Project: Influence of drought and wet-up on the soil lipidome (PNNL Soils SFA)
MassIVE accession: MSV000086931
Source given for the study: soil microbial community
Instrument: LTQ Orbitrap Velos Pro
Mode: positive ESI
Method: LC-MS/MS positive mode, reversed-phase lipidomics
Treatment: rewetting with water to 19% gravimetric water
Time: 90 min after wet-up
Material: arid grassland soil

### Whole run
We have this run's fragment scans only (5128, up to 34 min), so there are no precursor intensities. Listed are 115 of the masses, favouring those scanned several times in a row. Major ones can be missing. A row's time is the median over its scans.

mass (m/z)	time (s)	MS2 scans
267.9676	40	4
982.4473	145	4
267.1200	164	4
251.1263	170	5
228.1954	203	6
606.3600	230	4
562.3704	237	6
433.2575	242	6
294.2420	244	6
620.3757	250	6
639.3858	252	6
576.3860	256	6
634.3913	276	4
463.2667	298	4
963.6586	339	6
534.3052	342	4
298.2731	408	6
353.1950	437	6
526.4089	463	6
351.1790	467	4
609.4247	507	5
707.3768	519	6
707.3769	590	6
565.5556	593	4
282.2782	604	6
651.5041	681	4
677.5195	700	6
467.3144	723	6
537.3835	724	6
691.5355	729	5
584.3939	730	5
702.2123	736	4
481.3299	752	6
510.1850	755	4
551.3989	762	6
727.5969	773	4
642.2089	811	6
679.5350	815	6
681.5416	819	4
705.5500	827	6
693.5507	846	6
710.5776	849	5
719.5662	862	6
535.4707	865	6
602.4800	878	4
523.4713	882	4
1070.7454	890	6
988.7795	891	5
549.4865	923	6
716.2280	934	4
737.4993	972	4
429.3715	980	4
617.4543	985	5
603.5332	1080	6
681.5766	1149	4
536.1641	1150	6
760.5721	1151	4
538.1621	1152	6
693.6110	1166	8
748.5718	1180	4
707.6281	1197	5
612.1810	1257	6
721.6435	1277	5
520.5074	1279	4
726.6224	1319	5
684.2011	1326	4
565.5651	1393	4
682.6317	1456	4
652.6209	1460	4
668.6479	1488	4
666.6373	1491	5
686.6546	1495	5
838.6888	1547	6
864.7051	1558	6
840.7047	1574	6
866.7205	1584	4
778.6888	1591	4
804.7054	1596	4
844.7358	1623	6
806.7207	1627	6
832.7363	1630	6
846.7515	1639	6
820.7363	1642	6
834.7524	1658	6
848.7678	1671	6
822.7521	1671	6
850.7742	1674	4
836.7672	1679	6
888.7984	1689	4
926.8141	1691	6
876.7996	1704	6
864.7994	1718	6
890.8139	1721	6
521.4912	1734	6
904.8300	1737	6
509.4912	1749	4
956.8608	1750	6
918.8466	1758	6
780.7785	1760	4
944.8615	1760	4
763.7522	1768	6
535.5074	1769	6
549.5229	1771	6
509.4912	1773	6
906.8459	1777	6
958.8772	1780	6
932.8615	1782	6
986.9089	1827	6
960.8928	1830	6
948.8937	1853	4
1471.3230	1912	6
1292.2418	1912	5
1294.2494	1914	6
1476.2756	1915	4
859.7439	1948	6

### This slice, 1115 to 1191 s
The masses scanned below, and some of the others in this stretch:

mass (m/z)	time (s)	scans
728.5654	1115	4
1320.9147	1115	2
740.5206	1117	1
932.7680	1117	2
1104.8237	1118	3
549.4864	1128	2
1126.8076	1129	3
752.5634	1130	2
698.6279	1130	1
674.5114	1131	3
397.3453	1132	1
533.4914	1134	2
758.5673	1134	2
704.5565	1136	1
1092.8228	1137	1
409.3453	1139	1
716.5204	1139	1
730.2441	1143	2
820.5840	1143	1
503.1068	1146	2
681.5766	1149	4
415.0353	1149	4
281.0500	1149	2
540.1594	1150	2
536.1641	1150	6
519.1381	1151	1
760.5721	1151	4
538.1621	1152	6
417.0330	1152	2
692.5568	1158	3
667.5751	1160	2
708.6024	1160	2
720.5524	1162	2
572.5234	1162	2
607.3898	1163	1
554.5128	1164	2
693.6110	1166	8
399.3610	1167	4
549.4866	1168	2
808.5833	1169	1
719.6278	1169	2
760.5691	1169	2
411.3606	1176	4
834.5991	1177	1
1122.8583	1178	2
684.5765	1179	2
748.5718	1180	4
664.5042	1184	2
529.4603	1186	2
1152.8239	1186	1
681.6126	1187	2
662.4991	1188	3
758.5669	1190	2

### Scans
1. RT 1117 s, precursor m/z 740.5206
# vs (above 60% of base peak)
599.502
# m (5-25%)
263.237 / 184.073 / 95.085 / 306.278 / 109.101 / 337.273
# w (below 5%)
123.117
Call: The ion is C41H75NO8P+. Confidence 1.00.
Peak formulas, by exact mass:
- 599.502 = C39H67O4+
- 337.273 = C21H37O3+
- 306.278 = C20H36NO+
- 263.237 = C18H31O+
- 184.073 = C5H15NO4P+
- 123.117 = C9H15+
- 109.101 = C8H13+
- 95.085 = C7H11+

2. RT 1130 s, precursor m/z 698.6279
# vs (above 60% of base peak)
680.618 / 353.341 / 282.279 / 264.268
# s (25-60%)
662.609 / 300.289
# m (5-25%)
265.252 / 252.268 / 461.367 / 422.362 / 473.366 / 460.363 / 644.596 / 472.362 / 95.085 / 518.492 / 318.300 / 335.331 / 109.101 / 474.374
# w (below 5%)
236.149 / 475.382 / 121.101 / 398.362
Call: C42H84NO6+; most likely C42H83NO6 as [M+H]+. No structure assigned. Confidence 0.99.
Peak formulas, by exact mass:
- 680.618 = C42H82NO5+ (H2O lost)
- 662.609 = C42H80NO4+ (2 H2O lost)
- 644.596 = C42H78NO3+ (3 H2O lost)
- 472.362 = C26H50NO6+
- 460.363 = C25H50NO6+
- 398.362 = C24H48NO3+
- 353.341 = C23H45O2+
- 335.331 = C23H43O+
- 318.300 = C18H40NO3+
- 300.289 = C18H38NO2+
- 282.279 = C18H36NO+
- 265.252 = C18H33O+
- 264.268 = C18H34N+
- 252.268 = C17H34N+
- 236.149 = C10H22NO5+
- 121.101 = C9H13+
- 109.101 = C8H13+
- 95.085 = C7H11+

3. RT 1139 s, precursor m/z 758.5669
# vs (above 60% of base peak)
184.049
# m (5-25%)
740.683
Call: The ion is C42H81NO8P+. Confidence 0.96. Likely class: Glycerophospholipids.

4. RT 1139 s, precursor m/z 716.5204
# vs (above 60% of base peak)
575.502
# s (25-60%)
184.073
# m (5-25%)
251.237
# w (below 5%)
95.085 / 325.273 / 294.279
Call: The ion is C39H75NO8P+. Confidence 1.00.
Peak formulas, by exact mass:
- 575.502 = C37H67O4+
- 325.273 = C20H37O3+
- 294.279 = C19H36NO+
- 251.237 = C17H31O+
- 184.073 = C5H15NO4P+
- 95.085 = C7H11+

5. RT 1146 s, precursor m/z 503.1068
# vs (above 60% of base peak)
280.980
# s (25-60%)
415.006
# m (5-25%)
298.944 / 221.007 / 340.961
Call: Likely siloxane background ion. A better scan would help confirm this. Confidence 0.93.

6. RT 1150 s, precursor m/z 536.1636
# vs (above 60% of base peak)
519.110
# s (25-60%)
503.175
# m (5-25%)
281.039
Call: Likely siloxane background ion. A better scan would help confirm this. Confidence 0.93.

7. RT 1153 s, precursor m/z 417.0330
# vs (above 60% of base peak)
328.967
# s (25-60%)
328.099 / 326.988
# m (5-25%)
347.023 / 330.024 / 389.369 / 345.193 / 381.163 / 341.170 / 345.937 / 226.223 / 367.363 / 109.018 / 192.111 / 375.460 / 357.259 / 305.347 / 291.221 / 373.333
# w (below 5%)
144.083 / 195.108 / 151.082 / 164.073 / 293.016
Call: Likely inorganic or metal-containing ion. A better scan would help confirm this. Confidence 0.78.

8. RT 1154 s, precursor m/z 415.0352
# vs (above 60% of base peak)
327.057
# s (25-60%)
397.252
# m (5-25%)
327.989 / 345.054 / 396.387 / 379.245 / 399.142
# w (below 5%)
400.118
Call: Likely inorganic or metal-containing ion. A better scan would help confirm this. Confidence 0.78.

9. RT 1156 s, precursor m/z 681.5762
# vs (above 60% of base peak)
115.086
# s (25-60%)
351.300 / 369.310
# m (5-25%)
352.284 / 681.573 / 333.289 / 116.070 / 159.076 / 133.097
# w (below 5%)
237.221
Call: Tentatively CCCCCCCCCCCCCC(CC(=O)NC(CCCN)C(=O)O)OC(=O)CC(O)CCCCCCCC1CC1CCCCCC or a related isomer (C40H76N2O6, [M+H]+). Confidence 0.52.
Peak formulas, by exact mass:
- 681.573 = precursor
- 369.310 = C21H41N2O3+
- 352.284 = C21H38NO3+
- 351.300 = C21H39N2O2+
- 333.289 = C21H37N2O+
- 237.221 = C16H29O+
- 159.076 = C6H11N2O3+
- 133.097 = C5H13N2O2+
- 116.070 = C5H10NO2+
- 115.086 = C5H11N2O+

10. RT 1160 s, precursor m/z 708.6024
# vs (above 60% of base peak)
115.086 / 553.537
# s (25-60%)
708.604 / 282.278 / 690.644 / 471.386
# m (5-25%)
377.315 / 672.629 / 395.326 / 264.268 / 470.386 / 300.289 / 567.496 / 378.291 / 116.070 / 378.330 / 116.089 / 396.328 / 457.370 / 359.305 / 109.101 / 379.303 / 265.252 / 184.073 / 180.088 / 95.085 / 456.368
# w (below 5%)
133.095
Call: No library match. No confident formula. By mass alone: 116.070 C5H10NO2+, 115.086 C5H11N2O+, 109.101 C8H13+, 95.085 C7H11+.

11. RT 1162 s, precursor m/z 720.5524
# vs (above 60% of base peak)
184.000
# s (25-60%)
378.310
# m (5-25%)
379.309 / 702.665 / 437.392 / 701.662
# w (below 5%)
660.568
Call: Best ion formula, uncertain: C39H79NO8P+. Confidence 0.73.
Peak formulas, by exact mass:
- 379.309 = C23H41NO3+•
- 378.310 = C24H42O3+•
- 184.000 = C3H7NO6P+

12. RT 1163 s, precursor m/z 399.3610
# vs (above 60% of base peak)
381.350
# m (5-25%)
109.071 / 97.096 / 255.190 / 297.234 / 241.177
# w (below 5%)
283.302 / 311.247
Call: C28H47O+; most likely C28H46O as [M+H]+. No structure assigned. Confidence 0.81.
Structure candidates for C28H46O [M+H]+, most likely first:
- episterol, C=C(CCC(C)C1CCC2C3=CCC4CC(O)CCC4(C)C3CCC21C)C(C)C 0.25
- fecosterol, C=C(CCC(C)C1CCC2C3=C(CCC21C)C1(C)CCC(O)CC1CC3)C(C)C 0.16
- 4alpha-methylzymosterol, CC(C)=CCCC(C)C1CCC2C3=C(CCC21C)C1(C)CCC(O)C(C)C1CC3 0.10
- Ignosterol, CC(C)C(C)CCC(C)C1CC=C2C3=C(CCC21C)C1(C)CCC(O)CC1CC3 0.09
- ergosta-5,7-dien-3betabeta-ol, CC(C)C(C)CCC(C)C1CCC2C3=CC=C4CC(O)CCC4(C)C3CCC21C 0.08
- none of these 0.32
Peak formulas, by exact mass:
- 381.350 = C28H45+ (H2O lost)

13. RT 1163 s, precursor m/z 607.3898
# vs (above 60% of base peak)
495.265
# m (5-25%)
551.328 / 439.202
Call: C38H56O4P+; most likely C38H55O4P as [M+H]+. No structure assigned. Confidence 0.88.
Structure candidates for C38H55O4P [M+H]+, most likely first:
- CC(C)(C)c1ccc(OP(=O)(Oc2ccc(C(C)(C)C)cc2C(C)(C)C)Oc2ccc(C(C)(C)C)cc2C(C)(C)C)cc1 (in silico) 0.16
- (2-tert-butylphenyl) bis(2,4-ditert-butylphenyl) phosphate, CC(C)(C)c1ccc(OP(=O)(Oc2ccccc2C(C)(C)C)Oc2ccc(C(C)(C)C)cc2C(C)(C)C)c(C(C)(C)C)c1 0.04
- none of these 0.80
Peak formulas, by exact mass:
- 551.328 = C34H48O4P+ (C4H8 lost)
- 495.265 = C30H40O4P+
- 439.202 = C26H32O4P+

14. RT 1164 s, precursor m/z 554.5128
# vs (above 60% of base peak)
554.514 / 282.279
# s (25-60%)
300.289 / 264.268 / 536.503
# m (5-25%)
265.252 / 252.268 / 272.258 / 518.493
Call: The ion is C34H68NO4+. Confidence 0.99.
Peak formulas, by exact mass:
- 554.514 = precursor
- 536.503 = C34H66NO3+ (H2O lost)
- 518.493 = C34H64NO2+ (2 H2O lost)
- 300.289 = C18H38NO2+
- 282.279 = C18H36NO+
- 272.258 = C16H34NO2+
- 265.252 = C18H33O+
- 264.268 = C18H34N+
- 252.268 = C17H34N+

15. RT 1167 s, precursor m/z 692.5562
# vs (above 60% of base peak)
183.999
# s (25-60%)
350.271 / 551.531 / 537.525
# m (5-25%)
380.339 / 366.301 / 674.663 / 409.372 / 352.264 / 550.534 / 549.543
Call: Best ion formula, uncertain: C38H79NO7P+.

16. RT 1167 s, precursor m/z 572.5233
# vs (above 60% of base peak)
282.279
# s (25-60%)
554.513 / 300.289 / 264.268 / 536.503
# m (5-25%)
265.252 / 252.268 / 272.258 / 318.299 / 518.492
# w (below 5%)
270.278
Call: A weak lead: Cer 34:0;O4, C34H69NO5, [M+H]+. Confidence 0.56.
Peak formulas, by exact mass:
- 554.513 = C34H68NO4+ (H2O lost)
- 536.503 = C34H66NO3+ (2 H2O lost)
- 518.492 = C34H64NO2+ (3 H2O lost)
- 318.299 = C18H40NO3+
- 300.289 = C18H38NO2+
- 282.279 = C18H36NO+
- 272.258 = C16H34NO2+
- 270.278 = C17H36NO+
- 265.252 = C18H33O+
- 264.268 = C18H34N+
- 252.268 = C17H34N+

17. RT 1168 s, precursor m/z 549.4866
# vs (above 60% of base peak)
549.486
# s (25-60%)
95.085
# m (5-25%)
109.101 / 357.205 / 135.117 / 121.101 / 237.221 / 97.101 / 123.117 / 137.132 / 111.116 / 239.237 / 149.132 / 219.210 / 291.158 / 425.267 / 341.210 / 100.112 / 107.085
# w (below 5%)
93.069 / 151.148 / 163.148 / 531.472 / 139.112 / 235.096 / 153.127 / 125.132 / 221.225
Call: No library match. No confident formula. By mass alone: 163.148 C12H19+, 153.127 C10H17O+, 151.148 C11H19+, 149.132 C11H17+, 139.112 C9H15O+, 137.132 C10H17+, 135.117 C10H15+, 125.132 C9H17+, 123.117 C9H15+, 121.101 C9H13+, 111.116 C8H15+, 109.101 C8H13+, 107.085 C8H11+, 100.112 C6H14N+, 97.101 C7H13+, 95.085 C7H11+, 93.069 C7H9+.

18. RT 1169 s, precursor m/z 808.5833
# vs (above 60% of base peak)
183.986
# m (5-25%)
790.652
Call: Best ion formula, uncertain: C46H83NO8P+. Much of the strong signal is not assigned to this ion.

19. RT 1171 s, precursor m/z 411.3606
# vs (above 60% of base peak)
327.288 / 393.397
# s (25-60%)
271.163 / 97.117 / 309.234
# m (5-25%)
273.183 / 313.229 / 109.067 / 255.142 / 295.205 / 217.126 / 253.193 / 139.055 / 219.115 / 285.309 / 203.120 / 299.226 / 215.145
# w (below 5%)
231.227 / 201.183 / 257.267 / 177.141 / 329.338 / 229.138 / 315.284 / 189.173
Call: Best ion formula, uncertain: C29H47O+. A better scan would help confirm this. Much of the strong signal is not assigned to this ion.

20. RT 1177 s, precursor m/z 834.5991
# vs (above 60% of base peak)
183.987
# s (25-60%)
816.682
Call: Best ion formula, uncertain: C48H85NO8P+. A better scan would help confirm this.

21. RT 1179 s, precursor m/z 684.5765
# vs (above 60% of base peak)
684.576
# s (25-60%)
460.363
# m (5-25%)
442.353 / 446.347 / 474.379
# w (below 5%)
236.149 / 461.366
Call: [M+H]+ of DGTS 30:0, C40H77NO7 (rule-based lipid annotation).
Peak formulas, by exact mass:
- 684.576 = precursor
- 474.379 = C26H52NO6+
- 460.363 = C25H50NO6+
- 446.347 = C24H48NO6+
- 442.353 = C25H48NO5+
- 236.149 = C10H22NO5+

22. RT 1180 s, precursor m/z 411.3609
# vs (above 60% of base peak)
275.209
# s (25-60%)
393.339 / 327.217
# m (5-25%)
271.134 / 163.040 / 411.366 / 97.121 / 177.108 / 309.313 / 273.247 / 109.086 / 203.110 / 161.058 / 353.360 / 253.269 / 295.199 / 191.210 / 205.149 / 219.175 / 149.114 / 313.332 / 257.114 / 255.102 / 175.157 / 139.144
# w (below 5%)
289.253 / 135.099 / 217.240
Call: The ion is C29H47O+. A better scan would help confirm this. Much of the strong signal is not assigned to this ion.

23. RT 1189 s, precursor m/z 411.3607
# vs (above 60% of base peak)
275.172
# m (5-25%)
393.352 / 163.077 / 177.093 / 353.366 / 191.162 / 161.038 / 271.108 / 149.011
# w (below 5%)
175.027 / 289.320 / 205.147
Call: Best ion formula, uncertain: C29H47O+. A better scan would help confirm this. Much of the strong signal is not assigned to this ion.

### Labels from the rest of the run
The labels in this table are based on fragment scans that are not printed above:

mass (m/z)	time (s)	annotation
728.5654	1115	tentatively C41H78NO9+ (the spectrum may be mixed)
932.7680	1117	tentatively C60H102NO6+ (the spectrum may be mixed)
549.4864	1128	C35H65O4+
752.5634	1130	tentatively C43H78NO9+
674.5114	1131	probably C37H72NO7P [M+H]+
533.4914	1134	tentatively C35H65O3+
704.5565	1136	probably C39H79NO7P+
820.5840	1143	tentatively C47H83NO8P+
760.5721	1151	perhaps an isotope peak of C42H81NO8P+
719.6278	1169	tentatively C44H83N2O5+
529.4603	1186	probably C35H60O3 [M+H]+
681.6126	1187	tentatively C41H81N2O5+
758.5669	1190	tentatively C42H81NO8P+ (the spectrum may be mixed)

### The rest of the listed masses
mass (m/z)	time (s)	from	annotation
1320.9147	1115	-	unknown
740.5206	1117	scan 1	C41H75NO8P+
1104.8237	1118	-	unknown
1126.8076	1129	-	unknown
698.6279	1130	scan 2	probably C42H83NO6 [M+H]+
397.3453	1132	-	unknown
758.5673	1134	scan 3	C42H81NO8P+
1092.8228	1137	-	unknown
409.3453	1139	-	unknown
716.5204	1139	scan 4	C39H75NO8P+
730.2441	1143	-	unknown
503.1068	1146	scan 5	probably a siloxane background ion
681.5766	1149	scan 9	tentatively CCCCCCCCCCCCCC(CC(=O)NC(CCCN)C(=O)O)OC(=O)CC(O)CCCCCCCC1CC1CCCCCC or an isomer, C40H76N2O6 [M+H]+
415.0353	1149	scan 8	probably an inorganic or metal-containing ion
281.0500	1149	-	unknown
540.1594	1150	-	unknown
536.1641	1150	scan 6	probably a siloxane background ion
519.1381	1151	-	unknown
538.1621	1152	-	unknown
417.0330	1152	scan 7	probably an inorganic or metal-containing ion
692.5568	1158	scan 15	tentatively C38H79NO7P+
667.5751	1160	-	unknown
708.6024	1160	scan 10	unknown
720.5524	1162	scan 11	tentatively C39H79NO8P+
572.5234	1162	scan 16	tentatively Cer 34:0;O4, C34H69NO5 [M+H]+
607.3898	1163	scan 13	probably C38H55O4P [M+H]+
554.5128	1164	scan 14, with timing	probably [M+H-H2O]+ of the molecule that gives 572.5234 (tentatively Cer 34:0;O4)
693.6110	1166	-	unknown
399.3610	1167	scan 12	probably C28H46O [M+H]+
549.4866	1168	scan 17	unknown
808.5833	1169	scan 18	tentatively C46H83NO8P+ (the spectrum may be mixed)
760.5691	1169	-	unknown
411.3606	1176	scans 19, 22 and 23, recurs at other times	tentatively C29H47O+ (the spectrum may be mixed) (perhaps background, or a peak's tail)
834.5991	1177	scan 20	tentatively C48H85NO8P+
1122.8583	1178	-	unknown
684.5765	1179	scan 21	DGTS 30:0, C40H77NO7 [M+H]+
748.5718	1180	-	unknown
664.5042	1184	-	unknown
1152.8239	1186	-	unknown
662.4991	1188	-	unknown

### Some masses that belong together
- At 1162 s, 2 masses probably come from one molecule, tentatively Cer 34:0;O4 (C34H69NO5): 572.5234 [M+H]+ and 554.5128 [M+H-H2O]+.